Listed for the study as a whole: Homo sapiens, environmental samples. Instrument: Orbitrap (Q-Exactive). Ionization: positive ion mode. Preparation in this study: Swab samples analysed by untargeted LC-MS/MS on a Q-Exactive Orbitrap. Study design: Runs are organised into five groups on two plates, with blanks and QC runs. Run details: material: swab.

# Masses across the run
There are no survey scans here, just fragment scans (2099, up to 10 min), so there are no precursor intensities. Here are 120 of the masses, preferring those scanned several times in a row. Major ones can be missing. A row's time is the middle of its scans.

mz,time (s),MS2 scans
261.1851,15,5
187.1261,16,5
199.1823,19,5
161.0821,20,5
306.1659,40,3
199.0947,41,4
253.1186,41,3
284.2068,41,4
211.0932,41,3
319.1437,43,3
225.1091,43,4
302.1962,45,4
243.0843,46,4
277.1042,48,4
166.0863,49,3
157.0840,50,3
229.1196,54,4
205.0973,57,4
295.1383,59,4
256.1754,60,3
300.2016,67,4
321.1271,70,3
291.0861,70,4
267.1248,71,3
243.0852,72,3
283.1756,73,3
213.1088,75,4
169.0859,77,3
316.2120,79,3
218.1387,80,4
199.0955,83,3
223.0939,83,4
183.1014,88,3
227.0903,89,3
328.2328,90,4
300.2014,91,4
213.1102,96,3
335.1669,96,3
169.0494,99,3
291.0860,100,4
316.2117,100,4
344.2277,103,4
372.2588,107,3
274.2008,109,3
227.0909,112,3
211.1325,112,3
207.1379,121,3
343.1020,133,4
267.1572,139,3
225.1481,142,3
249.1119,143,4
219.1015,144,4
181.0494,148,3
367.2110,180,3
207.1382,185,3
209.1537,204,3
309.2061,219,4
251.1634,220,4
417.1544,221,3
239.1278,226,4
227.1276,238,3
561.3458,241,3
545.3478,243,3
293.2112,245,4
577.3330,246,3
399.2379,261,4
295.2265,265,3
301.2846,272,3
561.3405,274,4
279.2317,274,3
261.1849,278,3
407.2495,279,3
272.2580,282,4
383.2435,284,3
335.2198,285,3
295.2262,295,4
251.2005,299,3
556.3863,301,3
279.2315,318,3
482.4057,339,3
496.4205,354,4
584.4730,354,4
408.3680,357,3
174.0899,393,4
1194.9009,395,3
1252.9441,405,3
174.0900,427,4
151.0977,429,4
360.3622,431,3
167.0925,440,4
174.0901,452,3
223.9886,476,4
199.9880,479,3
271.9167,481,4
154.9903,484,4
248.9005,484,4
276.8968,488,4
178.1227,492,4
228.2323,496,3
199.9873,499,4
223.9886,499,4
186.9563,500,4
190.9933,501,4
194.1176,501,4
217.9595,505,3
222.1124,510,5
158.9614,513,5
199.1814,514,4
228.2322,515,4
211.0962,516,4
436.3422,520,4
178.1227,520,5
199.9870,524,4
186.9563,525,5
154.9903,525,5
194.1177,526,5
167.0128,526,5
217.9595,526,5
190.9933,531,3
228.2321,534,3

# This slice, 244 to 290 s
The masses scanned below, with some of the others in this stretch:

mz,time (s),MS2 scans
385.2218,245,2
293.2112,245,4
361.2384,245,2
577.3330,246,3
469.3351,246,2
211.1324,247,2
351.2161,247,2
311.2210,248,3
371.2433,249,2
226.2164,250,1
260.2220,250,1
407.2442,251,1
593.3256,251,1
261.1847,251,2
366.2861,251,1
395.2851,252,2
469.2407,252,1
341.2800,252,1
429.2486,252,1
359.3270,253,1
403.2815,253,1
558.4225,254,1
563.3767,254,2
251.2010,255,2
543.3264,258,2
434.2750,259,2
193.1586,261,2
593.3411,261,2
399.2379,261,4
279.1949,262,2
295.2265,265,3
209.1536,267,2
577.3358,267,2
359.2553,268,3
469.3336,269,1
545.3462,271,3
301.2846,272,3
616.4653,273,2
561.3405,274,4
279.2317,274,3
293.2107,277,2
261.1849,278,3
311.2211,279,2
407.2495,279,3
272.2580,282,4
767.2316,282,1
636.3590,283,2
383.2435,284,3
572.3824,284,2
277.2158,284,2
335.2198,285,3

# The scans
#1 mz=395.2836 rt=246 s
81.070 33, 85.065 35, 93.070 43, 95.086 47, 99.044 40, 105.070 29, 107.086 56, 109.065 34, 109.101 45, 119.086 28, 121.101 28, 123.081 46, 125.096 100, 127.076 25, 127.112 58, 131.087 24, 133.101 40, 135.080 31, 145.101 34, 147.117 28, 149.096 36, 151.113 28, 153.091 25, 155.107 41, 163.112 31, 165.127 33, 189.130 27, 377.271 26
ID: Candidate ion formulas, none certain: C20H43O5S+, score 0.18. By mass alone: 147.117 C11H15+, 145.101 C11H13+, 133.101 C10H13+, 127.076 C7H11O2+, 121.101 C9H13+, 119.086 C9H11+, 109.101 C8H13+, 109.065 C7H9O+, 107.086 C8H11+, 105.070 C8H9+, 99.044 C5H7O2+, 95.086 C7H11+, 93.070 C7H9+, 85.065 C5H9O+, 81.070 C6H9+.

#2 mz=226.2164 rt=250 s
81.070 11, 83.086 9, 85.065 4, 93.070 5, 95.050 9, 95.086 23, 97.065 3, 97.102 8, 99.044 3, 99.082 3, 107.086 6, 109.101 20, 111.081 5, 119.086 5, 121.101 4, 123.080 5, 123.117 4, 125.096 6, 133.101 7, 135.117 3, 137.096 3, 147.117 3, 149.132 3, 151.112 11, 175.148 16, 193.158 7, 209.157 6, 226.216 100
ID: Best ion formula, uncertain: C14H28NO+. A better scan would help confirm this. Confidence 0.81.
Assigned peaks:
  81.070 C6H9+
  83.086 C6H11+
  85.065 C5H9O+
  93.070 C7H9+
  95.050 C6H7O+
  95.086 C7H11+
  97.065 C6H9O+
  97.102 C7H13+
  107.086 C8H11+
  109.101 C8H13+
  111.081 C7H11O+
  119.086 C9H11+
  121.101 C9H13+
  123.080 C8H11O+
  123.117 C9H15+
  125.096 C8H13O+
  149.132 C11H17+
  226.216 C14H28NO+ precursor

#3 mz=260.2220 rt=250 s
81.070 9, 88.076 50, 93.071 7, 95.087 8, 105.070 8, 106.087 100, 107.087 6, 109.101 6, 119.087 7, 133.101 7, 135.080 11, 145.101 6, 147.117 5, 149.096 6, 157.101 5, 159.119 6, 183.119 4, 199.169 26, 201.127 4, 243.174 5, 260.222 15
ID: [M+H]+ of C14H29NO3, probably N,N-bis(2-hydroxyethyl)decanamide, CCCCCCCCCC(=O)N(CCO)CCO. Confidence 0.72.
Candidates for C14H29NO3 [M+H]+, with the chance of each:
  N,N-bis(2-hydroxyethyl)decanamide, CCCCCCCCCC(=O)N(CCO)CCO, p=72%
  not listed, p=28%
Assigned peaks:
  81.070 C6H9+
  88.076 C4H10NO+
  105.070 C8H9+
  106.087 C4H12NO2+ (piece *N(CCO)CCO)
  109.101 C8H13+
  133.101 C10H13+
  135.080 C9H11O+
  147.117 C11H15+
  199.169 C12H23O2+ (C2H7NO lost)
  260.222 C14H30NO3+ precursor

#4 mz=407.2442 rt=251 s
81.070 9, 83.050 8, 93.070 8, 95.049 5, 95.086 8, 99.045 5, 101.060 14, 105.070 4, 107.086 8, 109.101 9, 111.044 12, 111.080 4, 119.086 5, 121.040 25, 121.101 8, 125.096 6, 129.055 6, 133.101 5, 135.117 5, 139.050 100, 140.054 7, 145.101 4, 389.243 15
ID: Candidate ion formulas, none certain: C24H31N4O2+, score 0.20. By mass alone: 139.050 C6H7N2O2+, 135.117 C10H15+, 133.101 C10H13+, 121.101 C9H13+, 111.044 C6H7O2+, 109.101 C8H13+, 107.086 C8H11+, 101.060 C5H9O2+, 95.086 C7H11+, 93.070 C7H9+, 83.050 C5H7O+, 81.070 C6H9+.

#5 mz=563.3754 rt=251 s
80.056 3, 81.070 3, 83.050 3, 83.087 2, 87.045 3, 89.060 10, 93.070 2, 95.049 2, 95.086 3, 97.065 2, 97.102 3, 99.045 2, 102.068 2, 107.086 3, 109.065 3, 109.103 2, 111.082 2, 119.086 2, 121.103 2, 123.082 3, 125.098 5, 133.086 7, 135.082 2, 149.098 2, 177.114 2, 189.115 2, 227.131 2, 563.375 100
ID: Composition C27H56NaO10+; not identified further. Another ion of the same compound would help confirm this.

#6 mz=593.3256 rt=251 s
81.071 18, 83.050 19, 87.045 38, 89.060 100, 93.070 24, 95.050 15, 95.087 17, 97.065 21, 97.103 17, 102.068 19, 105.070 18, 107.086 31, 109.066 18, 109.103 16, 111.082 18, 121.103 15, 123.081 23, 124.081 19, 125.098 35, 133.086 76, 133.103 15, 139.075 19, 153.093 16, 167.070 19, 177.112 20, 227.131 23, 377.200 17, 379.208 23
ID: By mass alone: 107.086 C8H11+, 105.070 C8H9+, 97.065 C6H9O+, 93.070 C7H9+, 89.060 C4H9O2+, 87.045 C4H7O2+, 83.050 C5H7O+.

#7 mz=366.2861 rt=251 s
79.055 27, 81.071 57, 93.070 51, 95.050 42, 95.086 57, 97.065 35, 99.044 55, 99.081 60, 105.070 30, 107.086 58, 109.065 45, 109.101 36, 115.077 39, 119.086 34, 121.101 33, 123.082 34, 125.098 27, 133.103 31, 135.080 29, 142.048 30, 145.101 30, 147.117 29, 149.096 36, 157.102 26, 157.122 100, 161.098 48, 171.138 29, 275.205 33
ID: Ion C18H40NO6+, likely [M+NH4]+ of C18H36O6; structure open. A better scan would help confirm this. Confidence 0.84.
Candidates for C18H36O6 [M+NH4]+, with the chance of each:
  C=CCOCC(C)OCC(C)OCC(C)OCC(C)OCC(C)O, p=14%
  CC1COC(C)COC(C)COC(C)COC(C)COC(C)CO1, p=9%
  1,5,9,13,17,21-hexaoxacyclotetracosane, C1COCCCOCCCOCCCOCCCOCCCOC1, p=6%
  C=CCOC(C)COC(C)COC(C)COC(C)COC(C)CO, p=3%
  not listed, p=68%
Assigned peaks:
  79.055 C6H7+
  93.070 C7H9+
  95.050 C6H7O+
  95.086 C7H11+
  97.065 C6H9O+
  99.044 C5H7O2+
  99.081 C6H11O+
  105.070 C8H9+
  107.086 C8H11+
  109.065 C7H9O+
  109.101 C8H13+
  119.086 C9H11+
  121.101 C9H13+
  135.080 C9H11O+
  145.101 C11H13+
  147.117 C11H15+
  149.096 C10H13O+
  157.102 C12H13+
  157.122 C9H17O2+
  171.138 C10H19O2+

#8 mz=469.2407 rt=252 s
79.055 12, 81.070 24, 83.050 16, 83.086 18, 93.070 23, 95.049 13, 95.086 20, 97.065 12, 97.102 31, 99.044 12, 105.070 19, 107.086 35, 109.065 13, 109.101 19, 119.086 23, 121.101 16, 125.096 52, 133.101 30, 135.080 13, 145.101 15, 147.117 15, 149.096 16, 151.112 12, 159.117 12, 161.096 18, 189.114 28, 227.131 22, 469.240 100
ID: Ion C22H38NaO9+, likely [M+Na]+ of C22H38O9; structure open. A better scan would help confirm this. Confidence 0.82.
Assigned peaks:
  79.055 C6H7+
  81.070 C6H9+
  83.050 C5H7O+
  83.086 C6H11+
  93.070 C7H9+
  95.049 C6H7O+
  95.086 C7H11+
  97.065 C6H9O+
  97.102 C7H13+
  99.044 C5H7O2+
  105.070 C8H9+
  107.086 C8H11+
  109.065 C7H9O+
  109.101 C8H13+
  119.086 C9H11+
  121.101 C9H13+
  125.096 C8H13O+
  133.101 C10H13+
  135.080 C9H11O+
  145.101 C11H13+
  147.117 C11H15+
  149.096 C10H13O+
  151.112 C10H15O+
  159.117 C12H15+
  161.096 C11H13O+
  469.240 C22H38NaO9+ precursor

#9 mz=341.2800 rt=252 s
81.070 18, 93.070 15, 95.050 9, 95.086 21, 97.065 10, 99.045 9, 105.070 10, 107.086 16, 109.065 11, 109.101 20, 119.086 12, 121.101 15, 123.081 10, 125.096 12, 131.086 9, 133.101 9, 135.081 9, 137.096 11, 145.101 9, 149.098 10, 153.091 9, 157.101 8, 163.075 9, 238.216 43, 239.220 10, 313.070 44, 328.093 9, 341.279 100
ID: Best ion formula, uncertain: C19H37N2O3+. Another ion of the same compound would help confirm this. Confidence 0.83.
Assigned peaks:
  81.070 C6H9+
  93.070 C7H9+
  95.050 C6H7O+
  95.086 C7H11+
  97.065 C6H9O+
  99.045 C5H7O2+
  105.070 C8H9+
  107.086 C8H11+
  109.065 C7H9O+
  109.101 C8H13+
  119.086 C9H11+
  121.101 C9H13+
  123.081 C8H11O+
  125.096 C8H13O+
  131.086 C10H11+
  133.101 C10H13+
  135.081 C9H11O+
  137.096 C9H13O+
  145.101 C11H13+
  153.091 C9H13O2+
  157.101 C12H13+
  163.075 C10H11O2+
  238.216 C15H28NO+
  341.279 C19H37N2O3+ precursor

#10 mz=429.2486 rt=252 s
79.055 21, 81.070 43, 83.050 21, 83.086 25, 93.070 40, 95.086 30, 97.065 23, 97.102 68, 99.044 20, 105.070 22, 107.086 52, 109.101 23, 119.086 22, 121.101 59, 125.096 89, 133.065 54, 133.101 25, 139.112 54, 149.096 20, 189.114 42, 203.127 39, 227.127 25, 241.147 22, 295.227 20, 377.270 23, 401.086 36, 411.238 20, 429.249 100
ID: Composition C22H37O8+; not identified further. A better scan would help confirm this. Confidence 0.96.
Assigned peaks:
  79.055 C6H7+
  81.070 C6H9+
  83.050 C5H7O+
  83.086 C6H11+
  93.070 C7H9+
  95.086 C7H11+
  97.065 C6H9O+
  97.102 C7H13+
  99.044 C5H7O2+
  105.070 C8H9+
  107.086 C8H11+
  109.101 C8H13+
  119.086 C9H11+
  121.101 C9H13+
  125.096 C8H13O+
  133.065 C9H9O+
  133.101 C10H13+
  139.112 C9H15O+
  149.096 C10H13O+
  203.127 C10H19O4+
  227.127 C12H19O4+
  295.227 C18H31O3+
  411.238 C22H35O7+ (H2O lost)
  429.249 C22H37O8+ precursor

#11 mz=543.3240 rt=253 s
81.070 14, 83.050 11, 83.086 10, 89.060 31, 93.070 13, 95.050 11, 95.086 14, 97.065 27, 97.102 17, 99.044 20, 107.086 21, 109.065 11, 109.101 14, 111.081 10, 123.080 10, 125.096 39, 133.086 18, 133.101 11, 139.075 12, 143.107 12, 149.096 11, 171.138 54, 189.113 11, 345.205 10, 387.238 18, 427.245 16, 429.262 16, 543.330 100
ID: By mass alone: 133.101 C10H13+, 111.081 C7H11O+, 109.101 C8H13+, 109.065 C7H9O+, 107.086 C8H11+, 99.044 C5H7O2+, 97.102 C7H13+, 97.065 C6H9O+, 95.086 C7H11+, 95.050 C6H7O+, 93.070 C7H9+, 89.060 C4H9O2+, 83.086 C6H11+, 83.050 C5H7O+, 81.070 C6H9+.

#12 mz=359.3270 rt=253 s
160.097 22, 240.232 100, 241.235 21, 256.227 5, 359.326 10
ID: [M]+ of C20H43N2O3; probably CCCCCCCCCCCC(=O)NCCC[N+](C)(C)CC(O)CO or a near isomer. Confidence 0.73.
Assigned peaks:
  160.097 C7H14NO3+
  240.232 C15H30NO+
  256.227 C15H30NO2+
  359.326 C20H43N2O3+ precursor

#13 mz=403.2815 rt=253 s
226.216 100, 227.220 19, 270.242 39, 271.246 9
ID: Best ion formula, uncertain: C20H39N2O6+. Confidence 0.67.
Candidates for C20H38N2O6 [M+H]+, with the chance of each:
  CCCCCCCCCCCC(=O)N(CCO)CCN(CC(=O)O)CC(=O)O, p=28%
  CCCCCCCCCCCC(=O)NCCN(CCOCC(=O)O)CC(=O)O, p=10%
  not listed, p=62%
Assigned peaks:
  226.216 C14H28NO+
  270.242 C16H32NO2+

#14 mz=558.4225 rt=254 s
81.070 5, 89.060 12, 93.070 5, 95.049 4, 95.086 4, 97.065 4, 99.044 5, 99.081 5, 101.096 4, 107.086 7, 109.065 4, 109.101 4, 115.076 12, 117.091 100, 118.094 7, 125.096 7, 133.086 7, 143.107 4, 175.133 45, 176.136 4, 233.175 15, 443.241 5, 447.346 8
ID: [M+NH4]+ of C27H56O10; best candidate, uncertain: PPG (9), CC(O)COC(C)COC(C)COC(C)COC(C)COC(C)COC(C)COC(C)COC(C)CO. Confidence 0.63.
Candidates for C27H56O10 [M+NH4]+, with the chance of each:
  PPG (9), CC(O)COC(C)COC(C)COC(C)COC(C)COC(C)COC(C)COC(C)COC(C)CO, p=63%
  not listed, p=37%
Assigned peaks:
  81.070 C6H9+
  89.060 C4H9O2+
  93.070 C7H9+
  95.049 C6H7O+
  95.086 C7H11+
  97.065 C6H9O+
  99.044 C5H7O2+
  99.081 C6H11O+
  101.096 C6H13O+
  107.086 C8H11+
  109.065 C7H9O+
  109.101 C8H13+
  115.076 C6H11O2+
  117.091 C6H13O2+
  125.096 C8H13O+
  133.086 C6H13O3+
  143.107 C8H15O2+
  175.133 C9H19O3+
  233.175 C12H25O4+

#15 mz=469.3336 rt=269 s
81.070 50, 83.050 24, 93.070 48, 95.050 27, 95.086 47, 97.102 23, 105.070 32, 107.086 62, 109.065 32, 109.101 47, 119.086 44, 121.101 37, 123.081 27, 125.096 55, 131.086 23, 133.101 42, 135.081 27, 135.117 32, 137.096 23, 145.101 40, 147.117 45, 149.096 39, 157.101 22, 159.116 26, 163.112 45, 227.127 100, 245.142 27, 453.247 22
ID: Best formula C30H44O4 as [M+H]+; not identified further.
Assigned peaks:
  81.070 C6H9+
  83.050 C5H7O+
  93.070 C7H9+
  95.050 C6H7O+
  95.086 C7H11+
  97.102 C7H13+
  105.070 C8H9+
  107.086 C8H11+
  109.065 C7H9O+
  109.101 C8H13+
  119.086 C9H11+
  121.101 C9H13+
  123.081 C8H11O+
  125.096 C8H13O+
  131.086 C10H11+
  133.101 C10H13+
  135.081 C9H11O+
  135.117 C10H15+
  137.096 C9H13O+
  145.101 C11H13+
  147.117 C11H15+
  149.096 C10H13O+
  157.101 C12H13+
  159.116 C12H15+
  163.112 C11H15O+
  227.127 C12H19O4+

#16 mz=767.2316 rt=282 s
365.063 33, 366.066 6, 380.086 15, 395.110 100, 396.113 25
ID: Composition C40H40NaO14+; not identified further. Confidence 1.00.
Assigned peaks:
  365.063 C18H14NaO7+
  380.086 C19H17NaO7+•
  395.110 C20H20NaO7+

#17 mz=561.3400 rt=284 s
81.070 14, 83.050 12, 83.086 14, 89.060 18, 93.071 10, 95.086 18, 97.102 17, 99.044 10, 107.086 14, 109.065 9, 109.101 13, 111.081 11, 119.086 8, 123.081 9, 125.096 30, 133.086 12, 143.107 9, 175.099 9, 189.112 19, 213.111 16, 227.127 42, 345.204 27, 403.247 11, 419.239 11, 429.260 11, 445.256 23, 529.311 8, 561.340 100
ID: Ion C30H50NaO8+, likely [M+Na]+ of C30H50O8; structure open. Confidence 0.79.
Assigned peaks:
  81.070 C6H9+
  83.050 C5H7O+
  83.086 C6H11+
  93.071 C7H9+
  95.086 C7H11+
  97.102 C7H13+
  99.044 C5H7O2+
  107.086 C8H11+
  109.065 C7H9O+
  109.101 C8H13+
  111.081 C7H11O+
  119.086 C9H11+
  123.081 C8H11O+
  125.096 C8H13O+
  143.107 C8H15O2+
  189.112 C9H17O4+
  213.111 C11H17O4+
  227.127 C12H19O4+
  345.204 C19H30NaO4+
  419.239 C22H36NaO6+
  429.260 C24H38NaO5+
  445.256 C24H38NaO6+
  561.340 C30H50NaO8+ precursor

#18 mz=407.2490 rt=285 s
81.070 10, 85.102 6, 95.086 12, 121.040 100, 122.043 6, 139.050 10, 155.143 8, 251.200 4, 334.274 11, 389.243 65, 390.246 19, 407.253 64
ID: By mass alone: 139.050 C6H7N2O2+, 95.086 C7H11+, 85.102 C6H13+, 81.070 C6H9+.

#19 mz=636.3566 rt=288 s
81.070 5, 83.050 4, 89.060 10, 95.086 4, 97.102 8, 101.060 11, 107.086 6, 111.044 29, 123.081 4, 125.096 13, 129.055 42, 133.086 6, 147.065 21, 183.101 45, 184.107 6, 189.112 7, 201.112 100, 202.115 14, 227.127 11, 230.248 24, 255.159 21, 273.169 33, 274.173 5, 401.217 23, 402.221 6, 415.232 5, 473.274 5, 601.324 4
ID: Best ion formula, uncertain: C30H54NO13+. Confidence 0.56.
Assigned peaks:
  81.070 C6H9+
  83.050 C5H7O+
  89.060 C4H9O2+
  95.086 C7H11+
  97.102 C7H13+
  101.060 C5H9O2+
  107.086 C8H11+
  111.044 C6H7O2+
  123.081 C8H11O+
  125.096 C8H13O+
  129.055 C6H9O3+
  133.086 C6H13O3+
  147.065 C6H11O4+
  183.101 C10H15O3+
  189.112 C9H17O4+
  201.112 C10H17O4+
  227.127 C12H19O4+
  230.248 C14H32NO+
  255.159 C14H23O4+
  273.169 C14H25O5+
  401.217 C20H33O8+
  415.232 C21H35O8+
  473.274 C24H41O9+
  601.324 C30H49O12+ (H2O + NH3 lost)

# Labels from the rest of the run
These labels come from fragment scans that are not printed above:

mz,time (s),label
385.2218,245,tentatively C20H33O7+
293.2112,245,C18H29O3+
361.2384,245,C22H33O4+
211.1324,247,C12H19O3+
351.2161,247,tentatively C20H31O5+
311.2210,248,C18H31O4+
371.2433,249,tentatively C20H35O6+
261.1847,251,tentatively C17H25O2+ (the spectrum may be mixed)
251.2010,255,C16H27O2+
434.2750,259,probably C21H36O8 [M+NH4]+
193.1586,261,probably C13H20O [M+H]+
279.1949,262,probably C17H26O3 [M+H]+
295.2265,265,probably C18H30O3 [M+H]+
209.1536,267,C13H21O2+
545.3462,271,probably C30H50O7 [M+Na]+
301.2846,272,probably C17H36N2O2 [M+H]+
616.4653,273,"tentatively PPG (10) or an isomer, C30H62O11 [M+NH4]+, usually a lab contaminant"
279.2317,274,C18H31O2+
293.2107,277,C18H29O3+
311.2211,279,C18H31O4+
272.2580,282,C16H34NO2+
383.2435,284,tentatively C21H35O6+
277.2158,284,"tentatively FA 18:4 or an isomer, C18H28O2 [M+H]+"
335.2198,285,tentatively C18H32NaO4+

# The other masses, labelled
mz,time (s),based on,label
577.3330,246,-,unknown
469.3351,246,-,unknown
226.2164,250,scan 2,tentatively C14H28NO+
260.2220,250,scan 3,"likely N,N-bis(2-hydroxyethyl)decanamide, C14H29NO3 [M+H]+, usually a lab contaminant"
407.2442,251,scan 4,unknown
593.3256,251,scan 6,unknown
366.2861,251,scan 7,probably C18H36O6 [M+NH4]+
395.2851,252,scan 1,unknown
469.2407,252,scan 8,probably C22H38O9 [M+Na]+
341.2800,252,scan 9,tentatively C19H37N2O3+
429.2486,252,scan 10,probably C22H37O8+
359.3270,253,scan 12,"likely CCCCCCCCCCCC(=O)NCCC[N+](C)(C)CC(O)CO or an isomer, C20H43N2O3 [M]+, usually a lab contaminant"
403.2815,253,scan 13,tentatively C20H39N2O6+
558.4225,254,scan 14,"tentatively PPG (9), C27H56O10 [M+NH4]+, usually a lab contaminant"
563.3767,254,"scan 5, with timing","probably [M+Na]+ of the molecule that gives 558.4225 (tentatively PPG (9)), usually a lab contaminant"
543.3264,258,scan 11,unknown
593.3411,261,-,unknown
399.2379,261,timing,probably [M+H-H2O]+ of the molecule that gives 434.2750 (C21H36O8)
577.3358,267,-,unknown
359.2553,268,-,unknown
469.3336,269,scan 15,probably C30H44O4 [M+H]+
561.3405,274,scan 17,probably C30H50O8 [M+Na]+
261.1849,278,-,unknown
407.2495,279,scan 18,unknown
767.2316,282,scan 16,C40H40NaO14+
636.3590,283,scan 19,tentatively C30H54NO13+
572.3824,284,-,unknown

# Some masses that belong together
- At 254 s, 2 masses probably come from one molecule, tentatively PPG (9) (C27H56O10), usually a lab contaminant: 558.4225 [M+NH4]+ and 563.3767 [M+Na]+.
- At 259 s, 2 masses probably come from one molecule, C21H36O8: 434.2750 [M+NH4]+ and 399.2379 [M+H-H2O]+.